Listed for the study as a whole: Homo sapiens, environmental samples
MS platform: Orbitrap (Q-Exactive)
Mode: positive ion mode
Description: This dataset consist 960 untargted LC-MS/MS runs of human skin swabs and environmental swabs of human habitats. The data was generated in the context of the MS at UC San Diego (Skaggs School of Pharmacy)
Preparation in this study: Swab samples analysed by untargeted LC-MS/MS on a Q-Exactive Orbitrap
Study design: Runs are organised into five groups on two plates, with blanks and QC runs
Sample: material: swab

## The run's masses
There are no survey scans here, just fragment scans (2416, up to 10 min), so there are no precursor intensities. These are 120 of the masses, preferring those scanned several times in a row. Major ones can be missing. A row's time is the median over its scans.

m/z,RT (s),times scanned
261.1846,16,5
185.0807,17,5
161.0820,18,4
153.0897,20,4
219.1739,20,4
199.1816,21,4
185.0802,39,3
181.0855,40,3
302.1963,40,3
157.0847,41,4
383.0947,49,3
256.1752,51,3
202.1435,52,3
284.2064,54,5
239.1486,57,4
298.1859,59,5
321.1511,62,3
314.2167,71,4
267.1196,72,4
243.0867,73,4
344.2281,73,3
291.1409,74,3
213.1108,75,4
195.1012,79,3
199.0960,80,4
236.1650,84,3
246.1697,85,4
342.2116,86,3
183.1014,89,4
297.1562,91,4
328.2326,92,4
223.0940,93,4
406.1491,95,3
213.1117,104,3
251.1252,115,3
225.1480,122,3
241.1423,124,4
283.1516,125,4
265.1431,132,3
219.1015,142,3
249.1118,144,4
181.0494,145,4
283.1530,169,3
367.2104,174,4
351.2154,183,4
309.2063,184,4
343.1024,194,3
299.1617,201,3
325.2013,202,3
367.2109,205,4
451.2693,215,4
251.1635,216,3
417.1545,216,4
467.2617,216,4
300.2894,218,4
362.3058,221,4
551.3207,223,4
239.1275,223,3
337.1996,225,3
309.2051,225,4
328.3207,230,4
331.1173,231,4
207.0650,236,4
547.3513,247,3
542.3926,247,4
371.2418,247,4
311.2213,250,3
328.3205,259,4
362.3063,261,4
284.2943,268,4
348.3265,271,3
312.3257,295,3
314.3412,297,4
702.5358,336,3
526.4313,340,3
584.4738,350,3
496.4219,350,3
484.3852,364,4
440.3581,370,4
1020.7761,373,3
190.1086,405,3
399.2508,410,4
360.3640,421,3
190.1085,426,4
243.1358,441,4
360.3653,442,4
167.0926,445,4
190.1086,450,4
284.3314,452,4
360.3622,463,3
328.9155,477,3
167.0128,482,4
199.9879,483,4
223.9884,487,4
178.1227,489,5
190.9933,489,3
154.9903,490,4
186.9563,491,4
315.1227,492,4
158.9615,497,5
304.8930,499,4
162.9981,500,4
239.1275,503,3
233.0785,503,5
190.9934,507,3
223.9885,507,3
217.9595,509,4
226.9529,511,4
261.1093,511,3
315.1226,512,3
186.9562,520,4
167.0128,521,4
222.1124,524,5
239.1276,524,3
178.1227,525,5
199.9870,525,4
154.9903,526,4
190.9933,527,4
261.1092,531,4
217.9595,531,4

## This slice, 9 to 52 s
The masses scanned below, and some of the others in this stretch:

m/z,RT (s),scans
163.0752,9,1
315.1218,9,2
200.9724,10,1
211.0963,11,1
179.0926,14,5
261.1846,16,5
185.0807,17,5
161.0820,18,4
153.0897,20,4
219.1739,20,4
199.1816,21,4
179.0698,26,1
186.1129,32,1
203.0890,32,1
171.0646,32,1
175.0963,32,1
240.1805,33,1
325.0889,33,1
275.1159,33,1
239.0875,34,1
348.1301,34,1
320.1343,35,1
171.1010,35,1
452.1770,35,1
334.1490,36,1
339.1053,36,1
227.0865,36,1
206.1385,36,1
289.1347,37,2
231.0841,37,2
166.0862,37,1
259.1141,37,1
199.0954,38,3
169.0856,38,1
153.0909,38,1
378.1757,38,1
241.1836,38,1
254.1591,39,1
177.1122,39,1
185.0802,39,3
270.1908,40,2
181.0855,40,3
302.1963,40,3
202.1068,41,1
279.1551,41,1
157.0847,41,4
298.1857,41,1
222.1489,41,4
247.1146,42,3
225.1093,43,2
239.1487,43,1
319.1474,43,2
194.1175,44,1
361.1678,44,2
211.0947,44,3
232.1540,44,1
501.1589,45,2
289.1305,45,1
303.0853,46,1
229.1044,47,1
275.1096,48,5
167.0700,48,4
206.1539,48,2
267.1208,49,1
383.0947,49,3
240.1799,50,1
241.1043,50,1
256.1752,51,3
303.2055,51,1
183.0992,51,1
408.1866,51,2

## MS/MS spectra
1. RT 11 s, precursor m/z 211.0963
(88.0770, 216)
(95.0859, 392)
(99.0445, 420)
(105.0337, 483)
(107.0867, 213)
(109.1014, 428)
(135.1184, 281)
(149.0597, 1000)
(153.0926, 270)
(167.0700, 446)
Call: The ion is C11H15O4+. (p = 0.99).
Annotated peaks:
  167.0700 C9H11O3+ (C2H4O lost)
  149.0597 C9H9O2+ (C2H6O2 lost)
  109.1014 C8H13+
  105.0337 C7H5O+
  99.0445 C5H7O2+
  95.0859 C7H11+

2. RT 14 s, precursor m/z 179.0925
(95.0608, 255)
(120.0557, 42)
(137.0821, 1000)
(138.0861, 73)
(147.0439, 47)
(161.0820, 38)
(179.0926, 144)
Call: The ion is C8H11N4O+. (p = 1.00).
Annotated peaks:
  179.0926 precursor
  137.0821 C6H9N4+ (C2H2O lost)
  120.0557 C6H6N3+ (C2H5NO lost)
  95.0608 C5H7N2+ (C3H4N2O lost)

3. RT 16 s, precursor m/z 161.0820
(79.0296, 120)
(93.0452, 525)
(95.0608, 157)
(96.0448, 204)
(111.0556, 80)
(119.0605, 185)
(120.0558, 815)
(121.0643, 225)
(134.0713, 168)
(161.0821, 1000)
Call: The ion is C8H9N4+. (p = 0.97).
Annotated peaks:
  161.0821 precursor
  134.0713 C7H8N3+ (HCN lost)
  121.0643 C6H7N3+•
  120.0558 C6H6N3+ (C2H3N lost)
  119.0605 C7H7N2+ (CH2N2 lost)
  95.0608 C5H7N2+ (C3H2N2 lost)
  93.0452 C5H5N2+ (C3H4N2 lost)
  79.0296 C4H3N2+ (C4H6N2 lost)

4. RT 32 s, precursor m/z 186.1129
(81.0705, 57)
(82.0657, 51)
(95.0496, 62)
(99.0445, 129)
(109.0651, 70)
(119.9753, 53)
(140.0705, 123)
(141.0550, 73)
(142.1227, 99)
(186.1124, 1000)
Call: The ion is C9H16NO3+. (p = 0.99).
Annotated peaks:
  186.1124 precursor
  141.0550 C7H9O3+ (C2H7N lost)
  109.0651 C7H9O+ (C2H7NO2 lost)
  99.0445 C5H7O2+ (C4H9NO lost)
  95.0496 C6H7O+ (C3H9NO2 lost)
  81.0705 C6H9+

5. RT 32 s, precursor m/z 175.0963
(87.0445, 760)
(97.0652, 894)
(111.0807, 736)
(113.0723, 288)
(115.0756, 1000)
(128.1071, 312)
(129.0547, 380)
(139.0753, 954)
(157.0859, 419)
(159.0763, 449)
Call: Likely formula C8H14O4 ([M+H]+, ion C8H15O4+). (p = 0.95).
Annotated peaks:
  157.0859 C8H13O3+ (H2O lost)
  139.0753 C8H11O2+ (2 H2O lost)
  129.0547 C6H9O3+ (C2H6O lost)
  115.0756 C6H11O2+ (C2H4O2 lost)
  111.0807 C7H11O+ (CH2O2 + H2O lost)
  97.0652 C6H9O+ (C2H6O3 lost)
  87.0445 C4H7O2+ (C4H8O2 lost)

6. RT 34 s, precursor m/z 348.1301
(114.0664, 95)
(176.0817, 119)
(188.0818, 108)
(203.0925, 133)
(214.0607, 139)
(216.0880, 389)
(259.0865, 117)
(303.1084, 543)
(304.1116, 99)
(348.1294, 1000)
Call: [M+H]+ of C15H17N5O5: Kinetin Riboside, OCC1OC(n2cnc3c(NCc4ccco4)ncnc32)C(O)C1O, or an isomer much like it. (p = 0.90).
Possible structures for C15H17N5O5 [M+H]+ (probability):
  Kinetin Riboside, OCC1OC(n2cnc3c(NCc4ccco4)ncnc32)C(O)C1O: 0.48
  CC#Cc1nc(N)c2c(C(N)=O)cn(C3OC(CO)C(O)C3O)c2n1: 0.06
  other: 0.46
Annotated peaks:
  348.1294 precursor
  303.1084 C14H15N4O4+ (CH3NO lost)
  259.0865 C15H9N5+•
  216.0880 C10H10N5O+
  214.0607 C11H8N3O2+
  188.0818 C10H10N3O+
  176.0817 C9H10N3O+
  114.0664 C4H8N3O+

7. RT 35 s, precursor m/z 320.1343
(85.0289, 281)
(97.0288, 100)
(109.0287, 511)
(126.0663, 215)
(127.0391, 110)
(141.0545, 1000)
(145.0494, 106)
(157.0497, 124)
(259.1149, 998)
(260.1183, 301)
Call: Likely formula C13H18O8 ([M+NH4]+, ion C13H22NO8+). (p = 0.97).
Annotated peaks:
  157.0497 C7H9O4+
  145.0494 C6H9O4+
  141.0545 C7H9O3+
  127.0391 C6H7O3+
  109.0287 C6H5O2+
  97.0288 C5H5O2+
  85.0289 C4H5O2+

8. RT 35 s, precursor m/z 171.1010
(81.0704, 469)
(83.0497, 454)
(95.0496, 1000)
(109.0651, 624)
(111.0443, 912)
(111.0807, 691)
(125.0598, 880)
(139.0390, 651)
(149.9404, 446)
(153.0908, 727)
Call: The ion is C9H15O3+. (p = 1.00).
Annotated peaks:
  153.0908 C9H13O2+ (H2O lost)
  125.0598 C7H9O2+ (C2H6O lost)
  111.0807 C7H11O+ (C2H4O2 lost)
  111.0443 C6H7O2+ (C3H8O lost)
  109.0651 C7H9O+ (C2H6O2 lost)
  95.0496 C6H7O+ (C3H8O2 lost)
  83.0497 C5H7O+ (C4H8O2 lost)
  81.0704 C6H9+ (C3H6O3 lost)

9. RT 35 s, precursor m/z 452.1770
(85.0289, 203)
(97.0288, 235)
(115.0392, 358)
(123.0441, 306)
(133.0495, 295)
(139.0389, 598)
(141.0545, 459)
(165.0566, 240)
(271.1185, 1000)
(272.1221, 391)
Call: Best ion formula, uncertain: C18H30NO12+. (p = 0.87).
Annotated peaks:
  271.1185 C13H19O6+
  165.0566 C12H7N+•
  141.0545 C7H9O3+
  139.0389 C7H7O3+
  133.0495 C5H9O4+
  123.0441 C7H7O2+
  115.0392 C5H7O3+
  97.0288 C5H5O2+
  85.0289 C4H5O2+

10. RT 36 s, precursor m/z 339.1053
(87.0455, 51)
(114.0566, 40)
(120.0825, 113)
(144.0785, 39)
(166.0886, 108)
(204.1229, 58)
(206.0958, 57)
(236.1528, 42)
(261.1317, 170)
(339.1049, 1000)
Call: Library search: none. No confident formula.

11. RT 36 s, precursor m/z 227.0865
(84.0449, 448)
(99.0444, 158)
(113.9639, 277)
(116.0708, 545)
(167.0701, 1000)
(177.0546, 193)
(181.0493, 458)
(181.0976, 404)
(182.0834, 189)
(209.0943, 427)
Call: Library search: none. No confident formula. By mass alone: 116.0708 C5H10NO2+, 99.0444 C5H7O2+, 84.0449 C4H6NO+. Commonly read as 84.0449 (glutamate or glutamine fragment), though other structures fit.

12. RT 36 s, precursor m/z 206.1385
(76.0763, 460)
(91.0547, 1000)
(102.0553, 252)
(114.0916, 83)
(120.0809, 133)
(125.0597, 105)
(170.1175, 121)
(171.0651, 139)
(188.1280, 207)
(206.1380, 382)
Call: The ion is C9H20NO4+. (p = 1.00).
Annotated peaks:
  206.1380 precursor
  188.1280 C9H18NO3+ (H2O lost)
  170.1175 C9H16NO2+ (2 H2O lost)
  125.0597 C7H9O2+
  120.0809 C8H10N+
  114.0916 C6H12NO+ (C3H8O3 lost)
  102.0553 C4H8NO2+
  91.0547 C7H7+
  76.0763 C3H10NO+

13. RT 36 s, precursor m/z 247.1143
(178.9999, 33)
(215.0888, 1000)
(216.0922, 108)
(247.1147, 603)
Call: Best ion formula, uncertain: C9H20NaO6+. This scan alone may not settle the call. (p = 0.68).
Annotated peaks:
  247.1147 precursor
  215.0888 C8H16NaO5+ (CH4O lost)

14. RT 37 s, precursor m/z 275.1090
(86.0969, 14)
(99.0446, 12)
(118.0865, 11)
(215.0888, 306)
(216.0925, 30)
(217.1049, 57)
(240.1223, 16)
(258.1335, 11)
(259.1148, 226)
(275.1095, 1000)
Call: Best ion formula, uncertain: C10H20NaO7+. (p = 0.53).
Annotated peaks:
  275.1095 precursor
  217.1049 C8H18NaO5+ (C2H2O2 lost)
  215.0888 C8H16NaO5+ (C2H4O2 lost)

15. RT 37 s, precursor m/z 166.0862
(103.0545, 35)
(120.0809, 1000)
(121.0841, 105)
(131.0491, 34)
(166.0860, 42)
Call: The ion is C9H12NO2+. (p = 1.00).
Annotated peaks:
  166.0860 precursor
  120.0809 C8H10N+ (CH2O2 lost)

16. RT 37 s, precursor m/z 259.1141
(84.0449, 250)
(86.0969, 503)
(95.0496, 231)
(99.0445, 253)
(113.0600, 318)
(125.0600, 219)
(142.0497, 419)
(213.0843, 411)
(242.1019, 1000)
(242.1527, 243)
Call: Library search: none. No confident formula. By mass alone: 95.0496 C6H7O+.

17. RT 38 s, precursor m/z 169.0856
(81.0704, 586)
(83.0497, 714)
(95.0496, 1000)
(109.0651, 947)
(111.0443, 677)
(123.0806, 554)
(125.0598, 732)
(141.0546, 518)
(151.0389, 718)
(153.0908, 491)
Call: Likely formula C9H12O3 ([M+H]+, ion C9H13O3+). (p = 0.77).
Annotated peaks:
  141.0546 C7H9O3+ (C2H4 lost)
  125.0598 C7H9O2+ (C2H4O lost)
  123.0806 C8H11O+ (CH2O2 lost)
  111.0443 C6H7O2+ (C3H6O lost)
  109.0651 C7H9O+ (C2H4O2 lost)
  95.0496 C6H7O+ (C3H6O2 lost)
  83.0497 C5H7O+ (C4H6O2 lost)
  81.0704 C6H9+ (C3H4O3 lost)

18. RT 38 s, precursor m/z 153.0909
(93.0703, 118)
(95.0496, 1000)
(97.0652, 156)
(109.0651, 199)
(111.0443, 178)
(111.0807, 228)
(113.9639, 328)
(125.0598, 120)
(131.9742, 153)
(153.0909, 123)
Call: Likely formula C9H12O2 ([M+H]+, ion C9H13O2+). (p = 0.70).
Annotated peaks:
  153.0909 precursor
  125.0598 C7H9O2+ (C2H4 lost)
  111.0807 C7H11O+ (C2H2O lost)
  111.0443 C6H7O2+ (C3H6 lost)
  109.0651 C7H9O+ (C2H4O lost)
  97.0652 C6H9O+ (C3H4O lost)
  95.0496 C6H7O+ (C3H6O lost)
  93.0703 C7H9+ (C2H4O2 lost)

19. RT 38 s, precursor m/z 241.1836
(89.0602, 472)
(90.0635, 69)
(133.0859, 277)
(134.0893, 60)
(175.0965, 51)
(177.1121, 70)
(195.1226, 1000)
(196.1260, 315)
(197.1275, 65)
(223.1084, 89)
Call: Likely 3,6,9,12-Tetraoxatetradecan-1-ol, CCOCCOCCOCCOCCO (C10H22O5, [M+NH4]+). (p = 0.72) Class: Organooxygen compounds. The selected precursor is its M+1 isotope peak.

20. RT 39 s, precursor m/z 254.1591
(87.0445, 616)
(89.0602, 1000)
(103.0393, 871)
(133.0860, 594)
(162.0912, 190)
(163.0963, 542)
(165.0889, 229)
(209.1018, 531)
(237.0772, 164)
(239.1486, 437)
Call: Likely formula C10H20O6 ([M+NH4]+, ion C10H24NO6+). (p = 0.81).
Annotated peaks:
  209.1018 C8H17O6+ (C2H7N lost)
  163.0963 C7H15O4+ (C3H9NO2 lost)
  103.0393 C4H7O3+
  89.0602 C4H9O2+
  87.0445 C4H7O2+

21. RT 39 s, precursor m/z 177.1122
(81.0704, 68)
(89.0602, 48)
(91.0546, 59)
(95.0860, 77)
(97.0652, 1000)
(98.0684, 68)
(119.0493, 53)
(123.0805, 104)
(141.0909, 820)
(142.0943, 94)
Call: Likely formula C8H16O4 ([M+H]+, ion C8H17O4+). (p = 0.97).
Possible structures for C8H16O4 [M+H]+ (probability):
  CC(O)C1(O)CCC(O)OC1C (in silico): 0.18
  2,3-Dihydropyrenophorolic acid, CC(O)CCC(O)CCC(=O)O: 0.04
  other: 0.78
Annotated peaks:
  141.0909 C8H13O2+ (2 H2O lost)
  123.0805 C8H11O+ (3 H2O lost)
  97.0652 C6H9O+
  95.0860 C7H11+
  91.0546 C7H7+
  89.0602 C4H9O2+ (C4H8O2 lost)
  81.0704 C6H9+

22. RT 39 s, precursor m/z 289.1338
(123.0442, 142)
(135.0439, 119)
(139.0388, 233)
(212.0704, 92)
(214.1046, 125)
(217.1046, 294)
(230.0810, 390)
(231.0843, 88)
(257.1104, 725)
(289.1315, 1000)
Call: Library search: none. No confident formula.

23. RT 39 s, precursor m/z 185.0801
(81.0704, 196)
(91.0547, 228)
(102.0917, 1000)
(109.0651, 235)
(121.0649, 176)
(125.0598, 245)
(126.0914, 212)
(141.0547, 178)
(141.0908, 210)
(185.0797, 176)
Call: Likely formula C9H12O4 ([M+H]+, ion C9H13O4+). (p = 0.79).
Possible structures for C9H12O4 [M+H]+ (probability):
  Vanylglycol, COc1cc(C(O)CO)ccc1O: 0.15
  other: 0.85
Annotated peaks:
  185.0797 precursor
  141.0908 C8H13O2+ (CO2 lost)
  141.0547 C7H9O3+ (C2H4O lost)
  125.0598 C7H9O2+ (C2H4O2 lost)
  121.0649 C8H9O+ (CH2O2 + H2O lost)
  109.0651 C7H9O+ (C2H4O3 lost)
  91.0547 C7H7+ (C2H6O4 lost)
  81.0704 C6H9+

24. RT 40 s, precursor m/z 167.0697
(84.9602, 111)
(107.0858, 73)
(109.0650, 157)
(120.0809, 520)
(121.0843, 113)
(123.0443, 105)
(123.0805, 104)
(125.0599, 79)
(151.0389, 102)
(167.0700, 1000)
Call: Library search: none. No confident formula. Neutral losses: C2H2O to 125.0599, CO2 to 123.0805. By mass alone: 125.0599 C7H9O2+, 123.0443 C7H7O2+, 109.0650 C7H9O+, 107.0858 C8H11+.

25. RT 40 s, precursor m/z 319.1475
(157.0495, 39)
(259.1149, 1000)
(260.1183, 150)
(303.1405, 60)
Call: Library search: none. Candidate ion formulas, none certain: C17H23N2O2S+ 0.15.

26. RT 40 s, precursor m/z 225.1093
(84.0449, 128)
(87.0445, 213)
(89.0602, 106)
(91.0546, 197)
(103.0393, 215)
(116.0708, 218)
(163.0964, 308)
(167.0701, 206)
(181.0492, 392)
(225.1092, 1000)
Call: Likely formula C10H18O4 ([M+Na]+, ion C10H18NaO4+). (p = 0.74).
Annotated peaks:
  225.1092 precursor
  163.0964 C7H15O4+ (C3H3Na lost)
  103.0393 C4H7O3+
  91.0546 C7H7+
  89.0602 C4H9O2+
  87.0445 C4H7O2+

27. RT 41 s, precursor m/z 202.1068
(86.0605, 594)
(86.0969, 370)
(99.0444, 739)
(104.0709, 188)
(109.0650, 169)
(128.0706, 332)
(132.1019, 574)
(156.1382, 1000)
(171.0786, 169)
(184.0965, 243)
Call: The ion is C9H16NO4+. (p = 1.00).
Annotated peaks:
  184.0965 C9H14NO3+ (H2O lost)
  132.1019 C6H14NO2+ (C3H2O2 lost)
  128.0706 C6H10NO2+ (C3H6O2 lost)
  109.0650 C7H9O+ (C2H7NO3 lost)
  104.0709 C4H10NO2+ (C5H6O2 lost)
  99.0444 C5H7O2+
  86.0969 C5H12N+
  86.0605 C4H8NO+

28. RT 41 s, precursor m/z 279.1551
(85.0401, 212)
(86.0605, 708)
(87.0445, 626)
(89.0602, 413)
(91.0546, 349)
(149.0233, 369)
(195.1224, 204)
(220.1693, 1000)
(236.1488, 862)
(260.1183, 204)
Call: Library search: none. No confident formula. Neutral losses: HNCO to 236.1488. By mass alone: 89.0602 C4H9O2+, 87.0445 C4H7O2+, 86.0605 C4H8NO+, 85.0401 C3H5N2O+. Commonly read as 89.0602 (polyethylene glycol unit), though other structures fit.

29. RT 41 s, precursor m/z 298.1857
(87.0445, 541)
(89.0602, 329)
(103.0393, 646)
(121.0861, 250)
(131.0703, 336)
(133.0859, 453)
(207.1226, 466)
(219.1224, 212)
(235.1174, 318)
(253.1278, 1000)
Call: Best ion formula, uncertain: C12H28NO7+. (p = 0.59).
Annotated peaks:
  253.1278 C10H21O7+ (C2H7N lost)
  235.1174 C10H19O6+
  219.1224 C10H19O5+
  207.1226 C9H19O5+ (C3H9NO2 lost)
  131.0703 C6H11O3+
  121.0861 C5H13O3+
  103.0393 C4H7O3+
  89.0602 C4H9O2+
  87.0445 C4H7O2+

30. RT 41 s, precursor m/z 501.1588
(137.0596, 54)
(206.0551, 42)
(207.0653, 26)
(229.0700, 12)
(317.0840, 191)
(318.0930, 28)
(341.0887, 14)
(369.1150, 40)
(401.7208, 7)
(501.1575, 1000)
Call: [M+Na]+ of C20H30O13; a weak lead is COc1cc(OC)c(OC2OC(COC3OCC(O)(CO)C3O)C(O)C(O)C2O)c(OC)c1 or something close to it. (p = 0.51). Class: Organooxygen compounds.
Annotated peaks:
  501.1575 precursor
  369.1150 C15H22NaO9+
  341.0887 C15H17O9+
  317.0840 C11H18NaO9+
  229.0700 C10H13O6+
  207.0653 C11H11O4+
  206.0551 C9H11NaO4+•
  137.0596 C8H9O2+

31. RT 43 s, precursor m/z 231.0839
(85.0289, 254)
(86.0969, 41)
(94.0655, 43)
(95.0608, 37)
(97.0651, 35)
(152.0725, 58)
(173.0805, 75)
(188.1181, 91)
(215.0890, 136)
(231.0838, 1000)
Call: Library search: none. No confident formula. By mass alone: 95.0608 C5H7N2+, 94.0655 C6H8N+.

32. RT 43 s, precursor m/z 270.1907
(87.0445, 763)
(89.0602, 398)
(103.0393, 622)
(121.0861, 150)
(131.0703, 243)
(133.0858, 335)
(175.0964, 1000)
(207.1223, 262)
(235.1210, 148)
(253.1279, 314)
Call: Likely formula C11H24O6 ([M+NH4]+, ion C11H28NO6+). (p = 0.79).
Annotated peaks:
  207.1223 C9H19O5+
  175.0964 C8H15O4+
  131.0703 C6H11O3+
  121.0861 C5H13O3+
  103.0393 C4H7O3+
  89.0602 C4H9O2+
  87.0445 C4H7O2+

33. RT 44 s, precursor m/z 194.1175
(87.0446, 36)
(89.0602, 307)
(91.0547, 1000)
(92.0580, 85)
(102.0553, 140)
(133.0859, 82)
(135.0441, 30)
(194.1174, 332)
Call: The ion is C11H16NO2+. (p = 0.99).
Annotated peaks:
  194.1174 precursor
  102.0553 C4H8NO2+ (C7H8 lost)
  91.0547 C7H7+

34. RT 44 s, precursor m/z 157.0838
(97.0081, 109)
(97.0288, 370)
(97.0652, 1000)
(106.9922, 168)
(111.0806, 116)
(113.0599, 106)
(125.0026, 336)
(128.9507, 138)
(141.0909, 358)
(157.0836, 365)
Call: Best ion formula, uncertain: C6H14NaO3+. The call may need more than this one scan.

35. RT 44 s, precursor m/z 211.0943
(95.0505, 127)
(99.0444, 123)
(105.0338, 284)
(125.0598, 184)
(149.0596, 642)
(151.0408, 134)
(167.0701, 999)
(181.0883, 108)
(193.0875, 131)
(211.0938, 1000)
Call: Best ion formula, uncertain: C9H16NaO4+. This scan alone may not settle the call.

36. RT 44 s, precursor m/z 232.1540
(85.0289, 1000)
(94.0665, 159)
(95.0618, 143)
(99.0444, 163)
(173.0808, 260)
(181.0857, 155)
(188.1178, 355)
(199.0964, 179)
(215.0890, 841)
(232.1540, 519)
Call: [M+H]+ of CAR 4:0, C11H21NO4 (rule-based lipid annotation).
Annotated peaks:
  232.1540 precursor
  173.0808 C8H13O4+ (C3H9N lost)
  99.0444 C5H7O2+
  85.0289 C4H5O2+

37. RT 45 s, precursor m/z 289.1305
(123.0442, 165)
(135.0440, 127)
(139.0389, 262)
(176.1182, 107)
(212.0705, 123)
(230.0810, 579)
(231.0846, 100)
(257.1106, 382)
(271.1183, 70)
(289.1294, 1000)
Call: Likely formula C14H16N4O3 ([M+H]+, ion C14H17N4O3+). (p = 0.76).
Annotated peaks:
  289.1294 precursor
  271.1183 C14H15N4O2+ (H2O lost)
  230.0810 C13H12NO3+ (CH5N3 lost)
  212.0705 C13H10NO2+ (CH7N3O lost)
  176.1182 C10H14N3+
  139.0389 C7H7O3+
  135.0440 C8H7O2+
  123.0442 C7H7O2+

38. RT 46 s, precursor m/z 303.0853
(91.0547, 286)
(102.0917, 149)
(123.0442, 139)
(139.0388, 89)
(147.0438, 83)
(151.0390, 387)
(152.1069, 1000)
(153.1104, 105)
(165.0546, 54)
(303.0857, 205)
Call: Best ion formula, uncertain: C16H15O6+. Much of the strong signal is not assigned to this ion.

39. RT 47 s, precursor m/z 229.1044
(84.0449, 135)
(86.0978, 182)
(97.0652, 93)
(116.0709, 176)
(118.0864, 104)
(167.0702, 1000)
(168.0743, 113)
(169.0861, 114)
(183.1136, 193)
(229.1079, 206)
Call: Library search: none. No confident formula.

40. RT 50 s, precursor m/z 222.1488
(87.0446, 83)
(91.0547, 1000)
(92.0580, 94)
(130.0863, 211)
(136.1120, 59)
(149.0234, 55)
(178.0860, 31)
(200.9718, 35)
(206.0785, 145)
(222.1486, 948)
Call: Best ion formula, uncertain: C13H20NO2+. (p = 0.82).
Annotated peaks:
  222.1486 precursor
  136.1120 C9H14N+ (C4H6O2 lost)
  130.0863 C6H12NO2+ (C7H8 lost)
  91.0547 C7H7+
  87.0446 C4H7O2+

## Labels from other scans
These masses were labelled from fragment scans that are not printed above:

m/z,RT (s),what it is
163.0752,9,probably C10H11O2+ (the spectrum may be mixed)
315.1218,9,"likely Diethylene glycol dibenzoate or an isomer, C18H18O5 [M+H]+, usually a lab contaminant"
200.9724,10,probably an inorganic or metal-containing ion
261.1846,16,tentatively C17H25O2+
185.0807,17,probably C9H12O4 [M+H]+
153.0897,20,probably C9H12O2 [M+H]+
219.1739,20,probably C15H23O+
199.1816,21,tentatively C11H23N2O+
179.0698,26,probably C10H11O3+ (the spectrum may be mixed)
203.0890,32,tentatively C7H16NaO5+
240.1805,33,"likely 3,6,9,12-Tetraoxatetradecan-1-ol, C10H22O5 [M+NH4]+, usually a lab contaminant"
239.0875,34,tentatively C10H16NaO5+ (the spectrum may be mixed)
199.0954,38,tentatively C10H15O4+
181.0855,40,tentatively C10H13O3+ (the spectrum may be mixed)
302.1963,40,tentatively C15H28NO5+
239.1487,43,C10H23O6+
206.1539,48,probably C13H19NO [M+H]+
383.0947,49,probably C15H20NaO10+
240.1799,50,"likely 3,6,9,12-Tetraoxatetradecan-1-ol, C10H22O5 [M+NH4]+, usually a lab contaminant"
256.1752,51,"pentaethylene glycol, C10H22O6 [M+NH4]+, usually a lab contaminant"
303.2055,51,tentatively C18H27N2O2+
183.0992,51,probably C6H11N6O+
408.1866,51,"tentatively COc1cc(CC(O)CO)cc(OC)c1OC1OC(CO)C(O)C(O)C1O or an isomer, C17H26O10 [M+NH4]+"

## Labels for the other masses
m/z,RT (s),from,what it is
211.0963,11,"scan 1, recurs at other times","C11H15O4+ (perhaps background, or a peak's tail)"
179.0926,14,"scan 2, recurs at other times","C8H11N4O+ (perhaps background, or a peak's tail)"
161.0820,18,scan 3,C8H9N4+
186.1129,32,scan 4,C9H16NO3+
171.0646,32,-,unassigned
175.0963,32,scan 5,probably C8H14O4 [M+H]+
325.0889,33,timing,probably [M+Na]+ of the molecule that gives 320.1343 (C13H18O8)
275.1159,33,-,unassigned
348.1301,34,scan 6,"Kinetin Riboside or an isomer, C15H17N5O5 [M+H]+"
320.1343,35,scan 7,probably C13H18O8 [M+NH4]+
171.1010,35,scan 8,C9H15O3+
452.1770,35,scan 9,tentatively C18H30NO12+
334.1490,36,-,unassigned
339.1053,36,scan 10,unassigned
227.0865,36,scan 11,unassigned
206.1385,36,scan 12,C9H20NO4+
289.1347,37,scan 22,unassigned
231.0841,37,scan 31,unassigned
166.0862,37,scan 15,C9H12NO2+
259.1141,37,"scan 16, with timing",probably [M+Na]+ of the molecule that gives 254.1591 (C10H20O6)
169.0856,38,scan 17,probably C9H12O3 [M+H]+
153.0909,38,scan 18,probably C9H12O2 [M+H]+
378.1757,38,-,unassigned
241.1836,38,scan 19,perhaps an isotope peak of C10H26NO5+
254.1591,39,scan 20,probably C10H20O6 [M+NH4]+
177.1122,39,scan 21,probably C8H16O4 [M+H]+
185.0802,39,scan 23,probably C9H12O4 [M+H]+
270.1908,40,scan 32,probably C11H24O6 [M+NH4]+
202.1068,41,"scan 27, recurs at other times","C9H16NO4+ (perhaps background, or a peak's tail)"
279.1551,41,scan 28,unassigned
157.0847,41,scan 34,tentatively C6H14NaO3+
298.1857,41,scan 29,tentatively C12H28NO7+
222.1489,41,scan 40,tentatively C13H20NO2+
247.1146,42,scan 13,tentatively C9H20NaO6+
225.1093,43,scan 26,probably C10H18O4 [M+Na]+
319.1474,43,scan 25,unassigned
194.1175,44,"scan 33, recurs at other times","C11H16NO2+ (perhaps background, or a peak's tail)"
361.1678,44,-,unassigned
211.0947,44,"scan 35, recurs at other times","tentatively C9H16NaO4+ (perhaps background, or a peak's tail)"
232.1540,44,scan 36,"CAR 4:0, C11H21NO4 [M+H]+"
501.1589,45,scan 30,"tentatively COc1cc(OC)c(OC2OC(COC3OCC(O)(CO)C3O)C(O)C(O)C2O)c(OC)c1 or an isomer, C20H30O13 [M+Na]+"
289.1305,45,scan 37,probably C14H16N4O3 [M+H]+
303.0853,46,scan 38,tentatively C16H15O6+ (the spectrum may be mixed)
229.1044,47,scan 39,unassigned
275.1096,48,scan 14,tentatively C10H20NaO7+
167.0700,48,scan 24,unassigned
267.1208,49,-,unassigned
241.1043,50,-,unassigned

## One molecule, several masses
- At 35 s, 2 masses probably come from one molecule, C13H18O8: 320.1343 [M+NH4]+ and 325.0889 [M+Na]+.
- At 39 s, 2 masses probably come from one molecule, C10H20O6: 254.1591 [M+NH4]+ and 259.1141 [M+Na]+.